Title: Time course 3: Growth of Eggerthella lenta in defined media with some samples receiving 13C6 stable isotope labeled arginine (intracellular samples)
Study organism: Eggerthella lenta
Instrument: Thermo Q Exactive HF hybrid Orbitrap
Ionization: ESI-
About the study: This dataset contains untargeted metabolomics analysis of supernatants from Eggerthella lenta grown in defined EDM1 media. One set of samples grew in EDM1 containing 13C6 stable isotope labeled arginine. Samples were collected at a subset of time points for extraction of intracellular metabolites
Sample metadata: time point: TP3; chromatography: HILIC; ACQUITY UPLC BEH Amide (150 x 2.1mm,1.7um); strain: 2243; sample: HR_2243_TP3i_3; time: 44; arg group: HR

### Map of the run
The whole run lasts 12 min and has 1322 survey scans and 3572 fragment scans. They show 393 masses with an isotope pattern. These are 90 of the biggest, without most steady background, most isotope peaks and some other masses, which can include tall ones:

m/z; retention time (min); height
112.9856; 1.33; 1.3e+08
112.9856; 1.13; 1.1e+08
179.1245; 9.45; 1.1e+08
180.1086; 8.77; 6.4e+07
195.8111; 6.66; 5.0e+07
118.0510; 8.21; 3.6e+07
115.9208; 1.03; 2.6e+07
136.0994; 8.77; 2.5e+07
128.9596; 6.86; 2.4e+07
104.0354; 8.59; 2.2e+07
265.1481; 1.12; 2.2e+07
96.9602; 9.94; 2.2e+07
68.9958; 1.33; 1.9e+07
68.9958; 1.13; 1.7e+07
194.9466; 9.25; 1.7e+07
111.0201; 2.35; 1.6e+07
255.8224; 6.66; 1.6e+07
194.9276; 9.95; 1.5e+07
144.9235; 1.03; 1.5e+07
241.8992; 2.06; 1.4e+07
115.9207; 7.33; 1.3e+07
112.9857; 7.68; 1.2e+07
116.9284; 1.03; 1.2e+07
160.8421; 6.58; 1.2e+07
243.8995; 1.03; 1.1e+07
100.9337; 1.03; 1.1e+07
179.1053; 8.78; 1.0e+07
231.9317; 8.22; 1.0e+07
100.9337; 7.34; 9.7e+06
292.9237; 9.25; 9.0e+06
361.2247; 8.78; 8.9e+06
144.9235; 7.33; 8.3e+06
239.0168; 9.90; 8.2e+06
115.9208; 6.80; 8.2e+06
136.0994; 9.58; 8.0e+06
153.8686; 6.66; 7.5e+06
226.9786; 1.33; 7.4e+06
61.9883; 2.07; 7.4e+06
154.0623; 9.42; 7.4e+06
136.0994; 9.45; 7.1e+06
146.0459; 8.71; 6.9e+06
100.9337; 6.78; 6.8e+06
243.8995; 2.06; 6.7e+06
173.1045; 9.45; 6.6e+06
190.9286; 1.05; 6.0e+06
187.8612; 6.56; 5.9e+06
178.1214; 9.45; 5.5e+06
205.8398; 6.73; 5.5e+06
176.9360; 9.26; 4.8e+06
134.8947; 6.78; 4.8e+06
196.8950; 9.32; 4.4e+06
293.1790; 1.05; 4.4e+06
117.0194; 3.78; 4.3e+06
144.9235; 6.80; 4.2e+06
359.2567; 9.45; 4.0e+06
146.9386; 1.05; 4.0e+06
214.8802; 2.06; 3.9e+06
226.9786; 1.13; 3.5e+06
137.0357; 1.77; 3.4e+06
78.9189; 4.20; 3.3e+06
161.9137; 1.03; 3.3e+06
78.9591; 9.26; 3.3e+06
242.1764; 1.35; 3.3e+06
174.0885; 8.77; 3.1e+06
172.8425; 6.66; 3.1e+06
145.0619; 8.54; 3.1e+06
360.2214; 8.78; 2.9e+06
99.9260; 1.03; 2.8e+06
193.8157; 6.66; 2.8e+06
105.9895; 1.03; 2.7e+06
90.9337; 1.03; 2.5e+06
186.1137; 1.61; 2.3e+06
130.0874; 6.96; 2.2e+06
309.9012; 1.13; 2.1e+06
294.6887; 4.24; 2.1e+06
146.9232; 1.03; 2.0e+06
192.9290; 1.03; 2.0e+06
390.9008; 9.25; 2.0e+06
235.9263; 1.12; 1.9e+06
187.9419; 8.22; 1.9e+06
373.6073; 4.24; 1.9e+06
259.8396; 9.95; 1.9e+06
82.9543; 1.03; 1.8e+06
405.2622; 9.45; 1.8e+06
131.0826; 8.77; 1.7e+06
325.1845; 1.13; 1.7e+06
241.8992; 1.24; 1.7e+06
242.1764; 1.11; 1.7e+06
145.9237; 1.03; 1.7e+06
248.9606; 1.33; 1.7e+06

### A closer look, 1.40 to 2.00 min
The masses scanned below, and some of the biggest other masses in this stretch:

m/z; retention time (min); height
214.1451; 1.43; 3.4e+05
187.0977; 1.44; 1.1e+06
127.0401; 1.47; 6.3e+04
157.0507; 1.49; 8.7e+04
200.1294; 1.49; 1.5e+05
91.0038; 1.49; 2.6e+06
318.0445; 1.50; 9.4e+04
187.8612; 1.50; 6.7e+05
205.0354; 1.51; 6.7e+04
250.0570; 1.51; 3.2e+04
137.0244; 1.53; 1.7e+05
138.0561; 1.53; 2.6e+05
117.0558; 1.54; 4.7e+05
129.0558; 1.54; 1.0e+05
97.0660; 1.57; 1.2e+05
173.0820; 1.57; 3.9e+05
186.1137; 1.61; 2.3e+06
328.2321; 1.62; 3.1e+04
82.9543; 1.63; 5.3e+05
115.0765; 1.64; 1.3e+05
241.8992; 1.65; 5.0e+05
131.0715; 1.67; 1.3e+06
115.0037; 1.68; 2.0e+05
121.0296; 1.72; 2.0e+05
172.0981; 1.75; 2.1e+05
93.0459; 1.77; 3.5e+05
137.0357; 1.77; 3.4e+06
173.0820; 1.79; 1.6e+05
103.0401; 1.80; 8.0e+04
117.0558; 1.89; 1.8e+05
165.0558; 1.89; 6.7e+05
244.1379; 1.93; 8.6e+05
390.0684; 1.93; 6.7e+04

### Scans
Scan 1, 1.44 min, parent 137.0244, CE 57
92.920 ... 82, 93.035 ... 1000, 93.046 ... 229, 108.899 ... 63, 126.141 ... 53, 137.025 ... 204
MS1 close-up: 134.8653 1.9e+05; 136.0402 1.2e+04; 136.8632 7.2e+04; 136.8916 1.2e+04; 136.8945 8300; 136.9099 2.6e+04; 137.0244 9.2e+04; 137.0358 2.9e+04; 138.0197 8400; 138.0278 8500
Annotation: Composition C7H5O3-; not identified further.
Peak formulas, by exact mass:
- 93.035: C6H5O-
- 137.025: C7H5O3- precursor

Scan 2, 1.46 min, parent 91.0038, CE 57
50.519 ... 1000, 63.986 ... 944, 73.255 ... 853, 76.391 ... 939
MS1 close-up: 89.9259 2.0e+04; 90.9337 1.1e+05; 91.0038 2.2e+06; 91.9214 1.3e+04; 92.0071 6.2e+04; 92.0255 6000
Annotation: Tentative composition C2H3O4-. This scan alone may not settle the call.

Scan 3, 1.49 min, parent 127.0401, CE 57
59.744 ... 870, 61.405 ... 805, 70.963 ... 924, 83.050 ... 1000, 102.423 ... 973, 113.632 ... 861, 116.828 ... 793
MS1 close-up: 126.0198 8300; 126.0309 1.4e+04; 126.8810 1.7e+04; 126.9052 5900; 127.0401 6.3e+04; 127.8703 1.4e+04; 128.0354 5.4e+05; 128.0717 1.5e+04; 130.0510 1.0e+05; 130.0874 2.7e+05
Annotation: Composition C6H7O3-; not identified further. This scan alone may not settle the call. Some main peaks are unassigned, so the spectrum may be mixed.

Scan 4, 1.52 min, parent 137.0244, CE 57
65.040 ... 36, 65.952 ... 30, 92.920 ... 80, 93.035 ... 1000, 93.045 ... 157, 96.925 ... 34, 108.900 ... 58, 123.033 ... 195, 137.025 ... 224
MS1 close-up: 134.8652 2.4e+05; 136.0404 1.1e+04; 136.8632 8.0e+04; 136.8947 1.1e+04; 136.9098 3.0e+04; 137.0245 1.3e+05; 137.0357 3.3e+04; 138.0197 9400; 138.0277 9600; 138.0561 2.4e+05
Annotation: Composition C7H5O3-; not identified further. This scan alone may not settle the call. The spectrum may be mixed.
Peak formulas, by exact mass:
- 93.035: C6H5O-
- 137.025: C7H5O3- precursor

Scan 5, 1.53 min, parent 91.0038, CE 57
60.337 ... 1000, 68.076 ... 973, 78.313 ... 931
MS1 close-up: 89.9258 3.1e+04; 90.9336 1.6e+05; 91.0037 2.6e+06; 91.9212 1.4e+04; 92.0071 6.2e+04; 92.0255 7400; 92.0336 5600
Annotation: Tentative composition C2H3O4-. This scan alone may not settle the call.

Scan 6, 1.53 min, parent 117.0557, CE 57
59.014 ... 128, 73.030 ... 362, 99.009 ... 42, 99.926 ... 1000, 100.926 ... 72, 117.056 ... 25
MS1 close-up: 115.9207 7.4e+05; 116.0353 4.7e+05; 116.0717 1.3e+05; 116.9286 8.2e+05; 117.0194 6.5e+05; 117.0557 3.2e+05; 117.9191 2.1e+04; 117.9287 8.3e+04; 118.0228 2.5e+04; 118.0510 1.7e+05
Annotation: Tentative composition C5H9O3-. This scan alone may not settle the call. The spectrum may be mixed.

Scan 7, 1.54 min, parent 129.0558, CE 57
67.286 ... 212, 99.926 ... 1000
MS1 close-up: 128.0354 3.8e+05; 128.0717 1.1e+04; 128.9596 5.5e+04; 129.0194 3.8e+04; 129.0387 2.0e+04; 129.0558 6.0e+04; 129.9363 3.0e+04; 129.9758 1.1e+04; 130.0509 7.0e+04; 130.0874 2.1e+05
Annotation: Composition C6H9O3-; not identified further. This scan alone may not settle the call. Some main peaks are unassigned, so the spectrum may be mixed. The spectrum may be mixed.

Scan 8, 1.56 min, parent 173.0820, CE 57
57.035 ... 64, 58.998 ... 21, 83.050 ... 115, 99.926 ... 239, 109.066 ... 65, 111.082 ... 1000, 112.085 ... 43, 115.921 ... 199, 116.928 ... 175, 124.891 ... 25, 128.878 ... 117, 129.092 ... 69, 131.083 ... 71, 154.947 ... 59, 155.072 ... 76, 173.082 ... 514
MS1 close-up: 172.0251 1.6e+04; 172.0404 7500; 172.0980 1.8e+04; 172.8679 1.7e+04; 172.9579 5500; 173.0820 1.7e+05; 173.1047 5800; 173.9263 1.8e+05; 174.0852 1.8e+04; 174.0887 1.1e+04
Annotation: C8H13O4-; most likely C8H14O4 as [M-H]-. No structure assigned. Class: Fatty Acyls. This scan alone may not settle the call.
Peak formulas, by exact mass:
- 57.035: C3H5O-
- 83.050: C5H7O-
- 109.066: C7H9O-
- 111.082: C7H11O-
- 129.092: C7H13O2-
- 155.072: C8H11O3-
- 173.082: C8H13O4- precursor
Structure candidates for C8H14O4 [M-H]-, most likely first:
- Suberic acid, O=C(O)CCCCCCC(=O)O, p=35%
- 2-Propylglutaric acid, CCCC(CCC(=O)O)C(=O)O, p=5%
- 2-Ethyladipic acid, CCC(CCCC(=O)O)C(=O)O, p=3%
- other, p=57%

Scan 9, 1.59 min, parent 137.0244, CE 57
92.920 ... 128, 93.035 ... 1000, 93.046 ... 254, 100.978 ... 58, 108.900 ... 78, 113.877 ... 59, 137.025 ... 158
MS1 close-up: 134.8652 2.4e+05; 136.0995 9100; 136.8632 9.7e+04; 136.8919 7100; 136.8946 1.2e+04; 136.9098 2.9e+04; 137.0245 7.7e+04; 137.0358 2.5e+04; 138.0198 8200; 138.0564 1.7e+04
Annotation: Composition C7H5O3-; not identified further.
Peak formulas, by exact mass:
- 93.035: C6H5O-
- 137.025: C7H5O3- precursor

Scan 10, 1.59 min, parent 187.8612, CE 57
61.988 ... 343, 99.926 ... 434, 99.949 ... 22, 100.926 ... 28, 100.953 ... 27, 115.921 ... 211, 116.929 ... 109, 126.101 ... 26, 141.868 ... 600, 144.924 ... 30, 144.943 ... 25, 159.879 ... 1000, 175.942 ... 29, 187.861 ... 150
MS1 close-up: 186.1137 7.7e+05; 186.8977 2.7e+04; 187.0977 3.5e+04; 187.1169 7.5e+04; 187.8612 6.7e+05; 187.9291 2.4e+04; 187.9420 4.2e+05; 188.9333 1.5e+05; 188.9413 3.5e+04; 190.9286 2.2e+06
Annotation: Likely inorganic or metal-containing ion.

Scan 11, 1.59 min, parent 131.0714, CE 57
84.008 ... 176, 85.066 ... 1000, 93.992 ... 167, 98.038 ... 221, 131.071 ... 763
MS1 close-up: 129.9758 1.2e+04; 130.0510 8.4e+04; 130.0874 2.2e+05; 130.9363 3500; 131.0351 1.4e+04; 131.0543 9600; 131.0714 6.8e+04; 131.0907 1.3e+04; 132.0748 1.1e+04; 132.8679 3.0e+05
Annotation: Composition C6H11O3-; not identified further.
Peak formulas, by exact mass:
- 85.066: C5H9O-
- 131.071: C6H11O3- precursor

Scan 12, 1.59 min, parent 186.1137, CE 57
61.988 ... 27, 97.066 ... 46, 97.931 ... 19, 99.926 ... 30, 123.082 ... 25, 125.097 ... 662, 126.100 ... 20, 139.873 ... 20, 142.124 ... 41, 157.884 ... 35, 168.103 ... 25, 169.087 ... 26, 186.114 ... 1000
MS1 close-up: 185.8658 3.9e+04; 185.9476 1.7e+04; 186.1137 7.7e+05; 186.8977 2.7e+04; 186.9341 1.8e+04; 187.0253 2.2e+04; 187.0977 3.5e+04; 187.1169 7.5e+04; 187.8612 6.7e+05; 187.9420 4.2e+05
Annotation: Tentatively 9-amino-9-oxononanoic acid, NC(=O)CCCCCCCC(=O)O (C9H17NO3, [M-H]-).
Peak formulas, by exact mass:
- 97.066: C6H9O-
- 125.097: C8H13O-
- 142.124: C8H16NO-
- 186.114: C9H16NO3- precursor
Structure candidates for C9H17NO3 [M-H]-, most likely first:
- 9-amino-9-oxononanoic acid, NC(=O)CCCCCCCC(=O)O, p=57%
- 3-(2-amino-2-oxoethyl)-5-methylhexanoic acid, CC(C)CC(CC(N)=O)CC(=O)O, p=4%
- other, p=39%

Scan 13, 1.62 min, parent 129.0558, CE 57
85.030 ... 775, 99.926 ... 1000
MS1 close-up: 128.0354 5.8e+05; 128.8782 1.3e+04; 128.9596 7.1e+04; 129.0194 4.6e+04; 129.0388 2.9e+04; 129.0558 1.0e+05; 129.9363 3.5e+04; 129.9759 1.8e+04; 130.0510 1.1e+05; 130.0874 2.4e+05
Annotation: C6H9O3-; most likely C6H10O3 as [M-H]-. No structure assigned. The spectrum may be mixed.

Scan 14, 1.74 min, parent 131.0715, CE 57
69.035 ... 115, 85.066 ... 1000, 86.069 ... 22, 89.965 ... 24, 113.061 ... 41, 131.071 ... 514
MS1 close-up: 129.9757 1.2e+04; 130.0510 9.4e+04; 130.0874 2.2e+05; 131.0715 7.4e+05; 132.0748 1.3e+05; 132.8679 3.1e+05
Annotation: Composition C6H11O3-; not identified further.
Peak formulas, by exact mass:
- 69.035: C4H5O-
- 85.066: C5H9O-
- 113.061: C6H9O2-
- 131.071: C6H11O3- precursor

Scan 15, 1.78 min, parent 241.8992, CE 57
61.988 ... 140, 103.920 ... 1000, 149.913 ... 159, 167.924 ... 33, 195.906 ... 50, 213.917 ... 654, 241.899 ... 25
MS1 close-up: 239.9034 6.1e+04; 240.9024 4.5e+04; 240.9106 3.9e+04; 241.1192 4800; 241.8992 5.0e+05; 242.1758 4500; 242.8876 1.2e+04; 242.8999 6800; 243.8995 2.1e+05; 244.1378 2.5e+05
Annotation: Likely inorganic or metal-containing ion.

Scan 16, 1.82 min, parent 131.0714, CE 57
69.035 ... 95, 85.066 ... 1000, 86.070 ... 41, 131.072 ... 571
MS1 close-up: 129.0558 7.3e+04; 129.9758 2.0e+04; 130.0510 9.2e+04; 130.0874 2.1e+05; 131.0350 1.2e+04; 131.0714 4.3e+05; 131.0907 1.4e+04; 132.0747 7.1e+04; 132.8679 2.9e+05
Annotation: Composition C6H11O3-; not identified further.
Peak formulas, by exact mass:
- 69.035: C4H5O-
- 85.066: C5H9O-
- 131.072: C6H11O3- precursor

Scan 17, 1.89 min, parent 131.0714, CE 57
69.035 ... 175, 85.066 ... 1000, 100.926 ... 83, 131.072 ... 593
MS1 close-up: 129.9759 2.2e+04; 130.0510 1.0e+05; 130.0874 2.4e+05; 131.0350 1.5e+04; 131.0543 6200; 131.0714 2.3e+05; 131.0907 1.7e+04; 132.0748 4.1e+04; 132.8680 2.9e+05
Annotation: Composition C6H11O3-; not identified further.
Peak formulas, by exact mass:
- 69.035: C4H5O-
- 85.066: C5H9O-
- 131.072: C6H11O3- precursor

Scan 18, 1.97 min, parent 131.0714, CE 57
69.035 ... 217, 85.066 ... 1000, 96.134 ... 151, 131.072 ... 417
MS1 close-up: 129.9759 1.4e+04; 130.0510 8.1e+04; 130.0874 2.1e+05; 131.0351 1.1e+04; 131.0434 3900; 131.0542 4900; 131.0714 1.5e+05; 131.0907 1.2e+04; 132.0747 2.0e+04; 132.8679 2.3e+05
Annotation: Composition C6H11O3-; not identified further.
Peak formulas, by exact mass:
- 69.035: C4H5O-
- 85.066: C5H9O-
- 131.072: C6H11O3- precursor

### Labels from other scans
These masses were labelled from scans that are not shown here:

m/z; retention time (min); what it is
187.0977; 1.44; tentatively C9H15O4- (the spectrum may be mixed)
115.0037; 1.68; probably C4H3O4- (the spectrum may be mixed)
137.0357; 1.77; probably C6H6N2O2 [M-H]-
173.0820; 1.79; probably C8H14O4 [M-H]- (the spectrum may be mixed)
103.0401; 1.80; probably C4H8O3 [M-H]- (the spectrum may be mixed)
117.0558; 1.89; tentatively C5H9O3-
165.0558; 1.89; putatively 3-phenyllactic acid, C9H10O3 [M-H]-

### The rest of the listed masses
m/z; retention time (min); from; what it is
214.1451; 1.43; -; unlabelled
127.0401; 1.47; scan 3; probably C6H7O3- (the spectrum may be mixed)
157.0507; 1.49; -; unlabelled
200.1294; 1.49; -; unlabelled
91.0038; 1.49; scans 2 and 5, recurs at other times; tentatively C2H3O4- (perhaps background, or a peak's tail)
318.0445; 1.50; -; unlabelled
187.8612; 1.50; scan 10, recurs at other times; probably an inorganic or metal-containing ion (perhaps background, or a peak's tail)
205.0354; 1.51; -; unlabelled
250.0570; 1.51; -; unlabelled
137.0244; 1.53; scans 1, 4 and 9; C7H5O3-
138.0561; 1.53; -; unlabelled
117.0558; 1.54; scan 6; tentatively C5H9O3- (the spectrum may be mixed)
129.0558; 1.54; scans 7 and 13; probably C6H10O3 [M-H]- (the spectrum may be mixed)
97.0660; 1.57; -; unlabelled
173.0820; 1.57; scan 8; probably C8H14O4 [M-H]-
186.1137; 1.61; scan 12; tentatively 9-amino-9-oxononanoic acid, C9H17NO3 [M-H]-
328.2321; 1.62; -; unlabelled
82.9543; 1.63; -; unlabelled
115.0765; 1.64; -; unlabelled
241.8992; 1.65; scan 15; probably an inorganic or metal-containing ion
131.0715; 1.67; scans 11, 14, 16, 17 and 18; C6H11O3-
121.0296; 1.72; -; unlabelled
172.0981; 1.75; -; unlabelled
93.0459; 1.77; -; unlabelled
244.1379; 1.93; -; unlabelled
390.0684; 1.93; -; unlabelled